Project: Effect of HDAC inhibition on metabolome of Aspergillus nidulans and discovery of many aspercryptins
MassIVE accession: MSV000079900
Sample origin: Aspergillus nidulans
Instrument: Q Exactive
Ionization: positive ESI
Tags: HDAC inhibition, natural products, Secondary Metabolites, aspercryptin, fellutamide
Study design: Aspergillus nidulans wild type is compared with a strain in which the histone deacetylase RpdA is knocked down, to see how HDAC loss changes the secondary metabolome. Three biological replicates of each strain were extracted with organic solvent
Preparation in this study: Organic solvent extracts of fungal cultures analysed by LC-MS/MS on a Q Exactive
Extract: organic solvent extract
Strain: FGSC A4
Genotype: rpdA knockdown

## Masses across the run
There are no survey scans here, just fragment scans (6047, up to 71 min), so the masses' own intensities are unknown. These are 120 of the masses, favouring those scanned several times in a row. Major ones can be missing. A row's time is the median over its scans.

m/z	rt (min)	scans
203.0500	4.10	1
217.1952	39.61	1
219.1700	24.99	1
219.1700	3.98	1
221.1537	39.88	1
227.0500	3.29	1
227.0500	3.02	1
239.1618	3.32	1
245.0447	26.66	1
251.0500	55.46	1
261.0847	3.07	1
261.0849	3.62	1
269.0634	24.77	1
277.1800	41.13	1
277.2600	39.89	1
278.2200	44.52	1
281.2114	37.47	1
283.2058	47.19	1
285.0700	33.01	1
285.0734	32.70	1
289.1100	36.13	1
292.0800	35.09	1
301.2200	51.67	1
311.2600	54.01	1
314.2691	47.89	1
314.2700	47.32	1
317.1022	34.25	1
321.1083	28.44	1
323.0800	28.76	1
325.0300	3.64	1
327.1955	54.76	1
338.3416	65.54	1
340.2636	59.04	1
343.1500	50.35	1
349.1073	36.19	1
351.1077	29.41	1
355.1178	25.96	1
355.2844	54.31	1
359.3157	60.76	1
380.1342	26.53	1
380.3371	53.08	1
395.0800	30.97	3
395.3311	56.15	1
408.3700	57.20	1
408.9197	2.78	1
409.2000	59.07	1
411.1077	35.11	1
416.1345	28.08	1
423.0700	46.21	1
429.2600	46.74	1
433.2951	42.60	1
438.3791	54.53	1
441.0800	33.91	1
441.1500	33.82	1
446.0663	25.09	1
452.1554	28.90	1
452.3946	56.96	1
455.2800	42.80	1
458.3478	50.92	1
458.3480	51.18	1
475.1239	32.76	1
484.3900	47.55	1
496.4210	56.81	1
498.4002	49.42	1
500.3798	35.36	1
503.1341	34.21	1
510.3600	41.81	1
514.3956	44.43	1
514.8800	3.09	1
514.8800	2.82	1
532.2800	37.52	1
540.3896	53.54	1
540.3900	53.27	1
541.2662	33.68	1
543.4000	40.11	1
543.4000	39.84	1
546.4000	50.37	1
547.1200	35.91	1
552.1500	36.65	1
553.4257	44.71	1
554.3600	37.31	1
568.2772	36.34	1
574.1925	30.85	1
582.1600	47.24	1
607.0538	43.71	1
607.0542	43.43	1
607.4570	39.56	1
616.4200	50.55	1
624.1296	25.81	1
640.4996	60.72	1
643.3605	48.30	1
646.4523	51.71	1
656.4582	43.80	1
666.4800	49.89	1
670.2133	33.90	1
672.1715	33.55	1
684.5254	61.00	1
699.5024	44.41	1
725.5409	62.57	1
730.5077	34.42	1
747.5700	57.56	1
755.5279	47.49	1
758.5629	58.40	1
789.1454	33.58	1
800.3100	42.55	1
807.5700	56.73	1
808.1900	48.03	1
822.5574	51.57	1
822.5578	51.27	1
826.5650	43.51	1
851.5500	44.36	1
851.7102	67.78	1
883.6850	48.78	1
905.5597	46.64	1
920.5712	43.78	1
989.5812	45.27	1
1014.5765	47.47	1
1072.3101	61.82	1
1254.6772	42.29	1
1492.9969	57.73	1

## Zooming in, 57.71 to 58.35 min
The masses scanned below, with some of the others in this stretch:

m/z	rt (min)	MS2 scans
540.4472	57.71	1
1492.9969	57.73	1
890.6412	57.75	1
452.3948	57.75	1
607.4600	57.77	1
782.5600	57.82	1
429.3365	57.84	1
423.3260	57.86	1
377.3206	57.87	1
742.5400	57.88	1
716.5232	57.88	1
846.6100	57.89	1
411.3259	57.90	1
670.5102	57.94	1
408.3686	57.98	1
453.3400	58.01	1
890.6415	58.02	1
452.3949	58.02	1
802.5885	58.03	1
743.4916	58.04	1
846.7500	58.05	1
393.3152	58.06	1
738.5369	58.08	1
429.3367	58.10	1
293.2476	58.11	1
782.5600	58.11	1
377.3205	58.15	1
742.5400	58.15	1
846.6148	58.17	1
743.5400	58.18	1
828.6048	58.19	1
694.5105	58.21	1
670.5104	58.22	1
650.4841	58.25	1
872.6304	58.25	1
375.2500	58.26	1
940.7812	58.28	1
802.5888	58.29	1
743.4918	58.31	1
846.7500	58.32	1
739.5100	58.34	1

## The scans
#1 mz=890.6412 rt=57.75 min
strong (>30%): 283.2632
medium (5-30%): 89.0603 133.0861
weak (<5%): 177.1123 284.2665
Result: [M+NH4]+ of C44H88O16; probably CCCCCCCCCCCCCCCC(=O)OCCOCCOCCOCCOCCOCCOCCOCCOCCOCCOCCOCCOCCOCCO or a near isomer. (p = 0.73).
Annotated peaks: m/z 89.0603 C4H9O2+; m/z 133.0861 C6H13O3+; m/z 177.1123 C8H17O4+; m/z 283.2632 C18H35O2+

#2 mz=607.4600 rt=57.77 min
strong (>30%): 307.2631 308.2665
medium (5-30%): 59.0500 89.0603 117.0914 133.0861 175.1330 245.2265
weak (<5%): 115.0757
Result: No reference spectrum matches. No formula scored well. Fragments with one fitting formula: 133.0861 C6H13O3+, 117.0914 C6H13O2+, 89.0603 C4H9O2+.

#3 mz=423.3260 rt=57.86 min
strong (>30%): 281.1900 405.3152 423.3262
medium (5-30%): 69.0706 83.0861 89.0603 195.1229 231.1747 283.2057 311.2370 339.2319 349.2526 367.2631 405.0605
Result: Best ion formula, uncertain: C29H43O2+. (p = 0.83).
Annotated peaks: m/z 69.0706 C5H9+; m/z 83.0861 C6H11+; m/z 231.1747 C16H23O+; m/z 281.1900 C20H25O+; m/z 283.2057 C20H27O+; m/z 311.2370 C22H31O+; m/z 339.2319 C23H31O2+; m/z 349.2526 C25H33O+; m/z 367.2631 C25H35O2+; m/z 405.3152 C29H41O+; m/z 423.3262 C29H43O2+ (precursor)

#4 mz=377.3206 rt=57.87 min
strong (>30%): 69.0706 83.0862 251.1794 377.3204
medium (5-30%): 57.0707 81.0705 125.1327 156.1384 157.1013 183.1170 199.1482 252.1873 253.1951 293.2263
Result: Composition C28H41+; not identified further. (p = 1.00).
Annotated peaks: m/z 57.0707 C4H9+; m/z 69.0706 C5H9+; m/z 81.0705 C6H9+; m/z 83.0862 C6H11+; m/z 125.1327 C9H17+; m/z 157.1013 C12H13+; m/z 183.1170 C14H15+; m/z 199.1482 C15H19+; m/z 251.1794 C19H23+; m/z 252.1873 C19H24+•; m/z 253.1951 C19H25+; m/z 293.2263 C22H29+; m/z 377.3204 C28H41+ (precursor)

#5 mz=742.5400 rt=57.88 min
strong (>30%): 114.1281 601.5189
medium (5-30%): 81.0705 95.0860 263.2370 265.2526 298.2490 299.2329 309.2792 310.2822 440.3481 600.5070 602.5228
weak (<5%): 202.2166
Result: [M+H]+ of PE 36:3, C41H76NO8P (rule-based lipid annotation). Only the total of carbons and double bonds is known.
Annotated peaks: m/z 81.0705 C6H9+; m/z 95.0860 C7H11+; m/z 114.1281 C7H16N+; m/z 202.2166 C12H28NO+; m/z 263.2370 C18H31O+; m/z 265.2526 C18H33O+; m/z 309.2792 C20H37O2+; m/z 601.5189 C39H69O4+

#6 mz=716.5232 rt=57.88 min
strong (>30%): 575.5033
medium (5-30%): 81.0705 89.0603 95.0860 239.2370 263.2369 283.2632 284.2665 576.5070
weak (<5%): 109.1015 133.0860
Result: Fragments are those of a phosphatidylethanolamine. Mass fits PE 34:2, C39H74NO8P, as [M+H]+. Sum composition; the individual chains are not resolved.
Annotated peaks: m/z 81.0705 C6H9+; m/z 95.0860 C7H11+; m/z 109.1015 C8H13+; m/z 239.2370 C16H31O+; m/z 263.2369 C18H31O+; m/z 283.2632 C18H35O2+; m/z 575.5033 C37H67O4+

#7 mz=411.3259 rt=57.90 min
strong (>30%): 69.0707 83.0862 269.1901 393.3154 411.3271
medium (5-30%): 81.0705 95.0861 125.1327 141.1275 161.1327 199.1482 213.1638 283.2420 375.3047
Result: Composition C28H43O2+; not identified further. (p = 0.99).
Annotated peaks: m/z 69.0707 C5H9+; m/z 81.0705 C6H9+; m/z 83.0862 C6H11+; m/z 95.0861 C7H11+; m/z 125.1327 C9H17+; m/z 141.1275 C9H17O+; m/z 161.1327 C12H17+; m/z 199.1482 C15H19+; m/z 213.1638 C16H21+; m/z 269.1901 C19H25O+; m/z 283.2420 C21H31+; m/z 375.3047 C28H39+; m/z 393.3154 C28H41O+; m/z 411.3271 C28H43O2+ (precursor)

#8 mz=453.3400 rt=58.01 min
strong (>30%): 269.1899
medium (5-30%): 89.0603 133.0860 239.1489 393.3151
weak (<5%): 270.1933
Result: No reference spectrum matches. No formula scored well. Fragments with one fitting formula: 133.0860 C6H13O3+, 89.0603 C4H9O2+. Often a marker: 89.0603 (polyethylene glycol unit); isomers are possible.

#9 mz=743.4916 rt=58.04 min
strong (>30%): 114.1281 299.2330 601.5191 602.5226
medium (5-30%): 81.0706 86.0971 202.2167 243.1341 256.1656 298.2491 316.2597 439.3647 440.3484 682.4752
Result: Best ion formula, uncertain: C38H72NaO12+. Another ion of the same compound would help confirm this.

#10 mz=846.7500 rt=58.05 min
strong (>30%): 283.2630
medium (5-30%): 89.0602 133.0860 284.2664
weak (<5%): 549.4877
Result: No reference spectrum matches. No formula scored well. Fragments with one fitting formula: 133.0860 C6H13O3+, 89.0602 C4H9O2+. Often a marker: 133.0860 (polyethylene glycol unit), 89.0602 (polyethylene glycol unit); isomers are possible.

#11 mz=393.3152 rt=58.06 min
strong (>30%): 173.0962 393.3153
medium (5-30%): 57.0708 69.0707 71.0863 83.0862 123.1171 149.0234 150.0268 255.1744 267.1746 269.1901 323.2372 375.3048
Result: Best ion formula, uncertain: C28H41O+. (p = 0.79).
Annotated peaks: m/z 57.0708 C4H9+; m/z 69.0707 C5H9+; m/z 71.0863 C5H11+; m/z 83.0862 C6H11+; m/z 123.1171 C9H15+; m/z 173.0962 C12H13O+; m/z 255.1744 C18H23O+; m/z 267.1746 C19H23O+; m/z 269.1901 C19H25O+; m/z 323.2372 C23H31O+; m/z 375.3048 C28H39+; m/z 393.3153 C28H41O+ (precursor)

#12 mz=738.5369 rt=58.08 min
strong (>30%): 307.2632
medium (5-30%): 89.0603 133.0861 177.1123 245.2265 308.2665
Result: [M+NH4]+ of C38H72O12; probably CCCCCC=CCC=CCCCCCCCC(=O)OCCOCCOCCOCCOCCOCCOCCOCCOCCOCCO or a near isomer. (p = 0.71).
Annotated peaks: m/z 89.0603 C4H9O2+; m/z 133.0861 C6H13O3+; m/z 177.1123 C8H17O4+; m/z 245.2265 C18H29+; m/z 307.2632 C20H35O2+

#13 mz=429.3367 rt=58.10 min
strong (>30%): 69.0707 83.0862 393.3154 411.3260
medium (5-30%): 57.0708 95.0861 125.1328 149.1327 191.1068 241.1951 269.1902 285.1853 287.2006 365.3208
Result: Composition C28H45O3+; not identified further. (p = 1.00).
Possible structures for C28H44O3 [M+H]+ (probability): 0.06 Ergosterol peroxide, CC(C)C(C)C=CC(C)C1CCC2C1(C)CCC1C23C=CC2(CC(O)CCC12C)OO3; 0.05 3beta,5alpha-dihydroxyergosta-7,22-dien-6-one, CC(C)C(C)C=CC(C)C1CCC2C3=CC(=O)C4(O)CC(O)CCC4(C)C3CCC21C; 0.89 something else
Annotated peaks: m/z 57.0708 C4H9+; m/z 69.0707 C5H9+; m/z 83.0862 C6H11+; m/z 95.0861 C7H11+; m/z 125.1328 C9H17+; m/z 149.1327 C11H17+; m/z 191.1068 C12H15O2+; m/z 241.1951 C18H25+; m/z 269.1902 C19H25O+; m/z 285.1853 C19H25O2+; m/z 287.2006 C19H27O2+; m/z 365.3208 C27H41+; m/z 393.3154 C28H41O+; m/z 411.3260 C28H43O2+

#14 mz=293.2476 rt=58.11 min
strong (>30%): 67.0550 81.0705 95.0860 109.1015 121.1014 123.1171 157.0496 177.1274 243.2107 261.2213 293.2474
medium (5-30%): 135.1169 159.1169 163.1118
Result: Composition C19H33O2+; not identified further. (p = 1.00).
Annotated peaks: m/z 67.0550 C5H7+; m/z 81.0705 C6H9+; m/z 95.0860 C7H11+; m/z 109.1015 C8H13+; m/z 121.1014 C9H13+; m/z 123.1171 C9H15+; m/z 135.1169 C10H15+; m/z 159.1169 C12H15+; m/z 163.1118 C11H15O+; m/z 177.1274 C12H17O+; m/z 243.2107 C18H27+; m/z 261.2213 C18H29O+; m/z 293.2474 C19H33O2+ (precursor)

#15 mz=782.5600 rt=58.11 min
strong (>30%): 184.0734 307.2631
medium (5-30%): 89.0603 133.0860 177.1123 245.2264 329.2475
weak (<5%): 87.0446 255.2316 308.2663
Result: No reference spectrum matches. No formula scored well. Fragments with one fitting formula: 133.0860 C6H13O3+, 89.0603 C4H9O2+. Often a marker: 133.0860 (polyethylene glycol unit), 89.0603 (polyethylene glycol unit); isomers are possible.

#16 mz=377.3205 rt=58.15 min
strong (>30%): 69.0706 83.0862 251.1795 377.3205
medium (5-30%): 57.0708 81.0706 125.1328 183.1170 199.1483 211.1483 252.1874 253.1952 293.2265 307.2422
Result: Composition C28H41+; not identified further. (p = 1.00).
Annotated peaks: m/z 57.0708 C4H9+; m/z 69.0706 C5H9+; m/z 81.0706 C6H9+; m/z 83.0862 C6H11+; m/z 125.1328 C9H17+; m/z 183.1170 C14H15+; m/z 199.1483 C15H19+; m/z 211.1483 C16H19+; m/z 251.1795 C19H23+; m/z 252.1874 C19H24+•; m/z 253.1952 C19H25+; m/z 293.2265 C22H29+; m/z 307.2422 C23H31+; m/z 377.3205 C28H41+ (precursor)

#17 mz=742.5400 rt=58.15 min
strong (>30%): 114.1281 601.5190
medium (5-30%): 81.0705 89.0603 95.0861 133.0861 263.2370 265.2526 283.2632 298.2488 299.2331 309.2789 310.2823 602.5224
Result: [M+H]+ of PE 36:3, C41H76NO8P (rule-based lipid annotation).
Annotated peaks: m/z 81.0705 C6H9+; m/z 95.0861 C7H11+; m/z 114.1281 C7H16N+; m/z 263.2370 C18H31O+; m/z 265.2526 C18H33O+; m/z 283.2632 C18H35O2+; m/z 309.2789 C20H37O2+; m/z 601.5190 C39H69O4+

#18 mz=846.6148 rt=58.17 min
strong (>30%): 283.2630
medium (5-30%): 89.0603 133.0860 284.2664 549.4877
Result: Best ion formula, uncertain: C42H88NO15+.

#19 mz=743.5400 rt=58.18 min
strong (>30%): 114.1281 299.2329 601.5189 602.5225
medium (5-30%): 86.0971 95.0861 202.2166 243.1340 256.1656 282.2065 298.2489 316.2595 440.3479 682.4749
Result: Likely the lipid PE 36:3 (C41H76NO8P, [M+H]+). The selected precursor is its M+1 isotope peak. (p = 0.76)

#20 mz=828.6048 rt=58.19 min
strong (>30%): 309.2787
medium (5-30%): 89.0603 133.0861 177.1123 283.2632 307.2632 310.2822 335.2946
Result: [M+NH4]+ of C42H82O14; a weak lead is CCCCCCCCC=CCCCCCCCC(=O)OCCOCCOCCOCCOCCOCCOCCOCCOCCOCCOCCOCCO or something close to it. (p = 0.66).
Annotated peaks: m/z 89.0603 C4H9O2+; m/z 133.0861 C6H13O3+; m/z 177.1123 C8H17O4+; m/z 283.2632 C18H35O2+; m/z 307.2632 C20H35O2+; m/z 309.2787 C20H37O2+; m/z 335.2946 C22H39O2+

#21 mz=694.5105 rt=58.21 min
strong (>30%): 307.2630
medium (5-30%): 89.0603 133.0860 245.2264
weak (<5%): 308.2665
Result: Ion C36H72NO11+, likely [M+NH4]+ of C36H68O11; structure open.

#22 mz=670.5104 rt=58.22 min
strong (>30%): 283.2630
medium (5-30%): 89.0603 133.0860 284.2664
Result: Composition C34H72NO11+; not identified further.

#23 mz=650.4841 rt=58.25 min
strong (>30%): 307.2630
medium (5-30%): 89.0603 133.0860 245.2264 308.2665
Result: Ion C34H68NO10+, likely [M+NH4]+ of C34H64O10; structure open.

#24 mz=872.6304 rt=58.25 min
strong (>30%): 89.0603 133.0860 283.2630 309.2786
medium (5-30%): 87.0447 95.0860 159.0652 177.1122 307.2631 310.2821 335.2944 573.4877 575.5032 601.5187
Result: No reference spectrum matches. No formula scored well. Fragments with one fitting formula: 133.0860 C6H13O3+, 95.0860 C7H11+, 89.0603 C4H9O2+, 87.0447 C4H7O2+. Often a marker: 133.0860 (polyethylene glycol unit), 89.0603 (polyethylene glycol unit); isomers are possible.

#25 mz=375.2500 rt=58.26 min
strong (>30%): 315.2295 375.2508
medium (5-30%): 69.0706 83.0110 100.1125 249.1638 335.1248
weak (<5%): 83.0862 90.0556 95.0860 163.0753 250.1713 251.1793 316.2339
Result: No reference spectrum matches. No formula scored well. Mass differences fit C2H4O2 to 315.2295. Fragments with one fitting formula: 100.1125 C6H14N+, 95.0860 C7H11+, 90.0556 C3H8NO2+, 83.0862 C6H11+, 69.0706 C5H9+.

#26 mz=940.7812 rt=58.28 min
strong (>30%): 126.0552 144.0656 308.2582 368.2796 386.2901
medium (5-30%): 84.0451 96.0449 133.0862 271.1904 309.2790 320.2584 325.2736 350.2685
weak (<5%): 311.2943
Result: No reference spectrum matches. No formula scored well. Fragments with one fitting formula: 144.0656 C6H10NO3+, 133.0862 C6H13O3+, 126.0552 C6H8NO2+, 96.0449 C5H6NO+, 84.0451 C4H6NO+. Often a marker: 84.0451 (glutamate or glutamine fragment); isomers are possible.

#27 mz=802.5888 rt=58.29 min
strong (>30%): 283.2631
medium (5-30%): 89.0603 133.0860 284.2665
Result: [M+NH4]+ of C40H80O14; probably CCCCCCCCCCCCCCCC(=O)OCCOCCOCCOCCOCCOCCOCCOCCOCCOCCOCCOCCO or a near isomer. (p = 0.72).
Annotated peaks: m/z 89.0603 C4H9O2+; m/z 133.0860 C6H13O3+; m/z 283.2631 C18H35O2+

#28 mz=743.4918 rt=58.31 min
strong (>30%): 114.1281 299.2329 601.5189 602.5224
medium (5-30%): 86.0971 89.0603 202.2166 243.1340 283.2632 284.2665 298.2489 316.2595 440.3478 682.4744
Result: Best ion formula, uncertain: C36H67N6O10+. (p = 0.53).
Annotated peaks: m/z 86.0971 C5H12N+; m/z 114.1281 C7H16N+; m/z 202.2166 C12H28NO+; m/z 243.1340 C11H19N2O4+; m/z 283.2632 C18H35O2+; m/z 440.3478 C22H44N6O3+•

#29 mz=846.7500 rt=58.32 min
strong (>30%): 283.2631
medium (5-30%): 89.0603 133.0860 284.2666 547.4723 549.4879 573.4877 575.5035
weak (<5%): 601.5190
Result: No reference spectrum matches. No formula scored well. Fragments with one fitting formula: 133.0860 C6H13O3+, 89.0603 C4H9O2+. Often a marker: 89.0603 (polyethylene glycol unit); isomers are possible.

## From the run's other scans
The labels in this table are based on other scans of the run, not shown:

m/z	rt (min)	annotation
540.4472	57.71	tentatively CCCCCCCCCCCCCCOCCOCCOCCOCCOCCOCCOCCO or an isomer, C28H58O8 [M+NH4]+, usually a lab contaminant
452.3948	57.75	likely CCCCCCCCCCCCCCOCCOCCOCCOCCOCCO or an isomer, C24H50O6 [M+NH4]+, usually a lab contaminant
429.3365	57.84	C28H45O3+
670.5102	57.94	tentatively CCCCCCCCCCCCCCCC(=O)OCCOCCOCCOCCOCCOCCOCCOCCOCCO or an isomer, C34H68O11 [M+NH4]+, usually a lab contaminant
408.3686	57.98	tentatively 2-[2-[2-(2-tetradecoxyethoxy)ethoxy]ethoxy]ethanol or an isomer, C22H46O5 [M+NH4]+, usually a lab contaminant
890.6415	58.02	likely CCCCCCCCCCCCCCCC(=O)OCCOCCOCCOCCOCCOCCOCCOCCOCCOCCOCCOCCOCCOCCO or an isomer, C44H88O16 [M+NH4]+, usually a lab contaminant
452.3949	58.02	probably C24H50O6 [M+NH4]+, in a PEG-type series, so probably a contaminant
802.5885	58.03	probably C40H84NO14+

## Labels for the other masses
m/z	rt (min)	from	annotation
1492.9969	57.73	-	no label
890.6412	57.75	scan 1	likely CCCCCCCCCCCCCCCC(=O)OCCOCCOCCOCCOCCOCCOCCOCCOCCOCCOCCOCCOCCOCCO or an isomer, C44H88O16 [M+NH4]+, usually a lab contaminant
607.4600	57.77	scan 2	no label
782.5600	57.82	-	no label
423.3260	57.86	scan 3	tentatively C29H43O2+
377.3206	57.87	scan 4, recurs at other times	C28H41+ (perhaps background, or a peak's tail)
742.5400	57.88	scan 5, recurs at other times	PE 36:3, C41H76NO8P [M+H]+ (perhaps background, or a peak's tail)
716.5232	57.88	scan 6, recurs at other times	PE 34:2, C39H74NO8P [M+H]+ (perhaps background, or a peak's tail)
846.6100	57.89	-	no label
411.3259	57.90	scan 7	C28H43O2+
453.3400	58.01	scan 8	no label
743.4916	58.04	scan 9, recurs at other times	tentatively C38H72NaO12+ (perhaps background, or a peak's tail)
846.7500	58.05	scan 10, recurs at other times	no label (perhaps background, or a peak's tail)
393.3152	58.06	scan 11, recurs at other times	tentatively C28H41O+ (perhaps background, or a peak's tail)
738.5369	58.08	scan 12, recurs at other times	likely CCCCCC=CCC=CCCCCCCCC(=O)OCCOCCOCCOCCOCCOCCOCCOCCOCCOCCO or an isomer, C38H72O12 [M+NH4]+, usually a lab contaminant (perhaps background, or a peak's tail)
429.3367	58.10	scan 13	C28H45O3+
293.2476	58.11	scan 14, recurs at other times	C19H33O2+ (perhaps background, or a peak's tail)
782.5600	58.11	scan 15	no label
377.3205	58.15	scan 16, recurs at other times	C28H41+ (perhaps background, or a peak's tail)
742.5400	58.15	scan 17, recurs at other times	PE 36:3, C41H76NO8P [M+H]+ (perhaps background, or a peak's tail)
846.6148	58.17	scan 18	tentatively C42H88NO15+
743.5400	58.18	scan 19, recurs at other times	perhaps an isotope peak of C41H77NO8P+ (perhaps background, or a peak's tail)
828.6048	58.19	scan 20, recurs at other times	tentatively CCCCCCCCC=CCCCCCCCC(=O)OCCOCCOCCOCCOCCOCCOCCOCCOCCOCCOCCOCCO or an isomer, C42H82O14 [M+NH4]+, usually a lab contaminant (perhaps background, or a peak's tail)
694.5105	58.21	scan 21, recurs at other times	probably C36H68O11 [M+NH4]+ (perhaps background, or a peak's tail)
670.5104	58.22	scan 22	probably C34H72NO11+
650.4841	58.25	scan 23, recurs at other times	probably C34H64O10 [M+NH4]+ (perhaps background, or a peak's tail)
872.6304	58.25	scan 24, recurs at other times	no label (perhaps background, or a peak's tail)
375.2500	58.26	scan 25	no label
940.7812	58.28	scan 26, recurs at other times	no label (perhaps background, or a peak's tail)
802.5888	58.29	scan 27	likely CCCCCCCCCCCCCCCC(=O)OCCOCCOCCOCCOCCOCCOCCOCCOCCOCCOCCOCCO or an isomer, C40H80O14 [M+NH4]+, usually a lab contaminant
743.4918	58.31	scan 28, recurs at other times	tentatively C36H67N6O10+ (perhaps background, or a peak's tail)
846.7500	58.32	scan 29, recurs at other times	no label (perhaps background, or a peak's tail)
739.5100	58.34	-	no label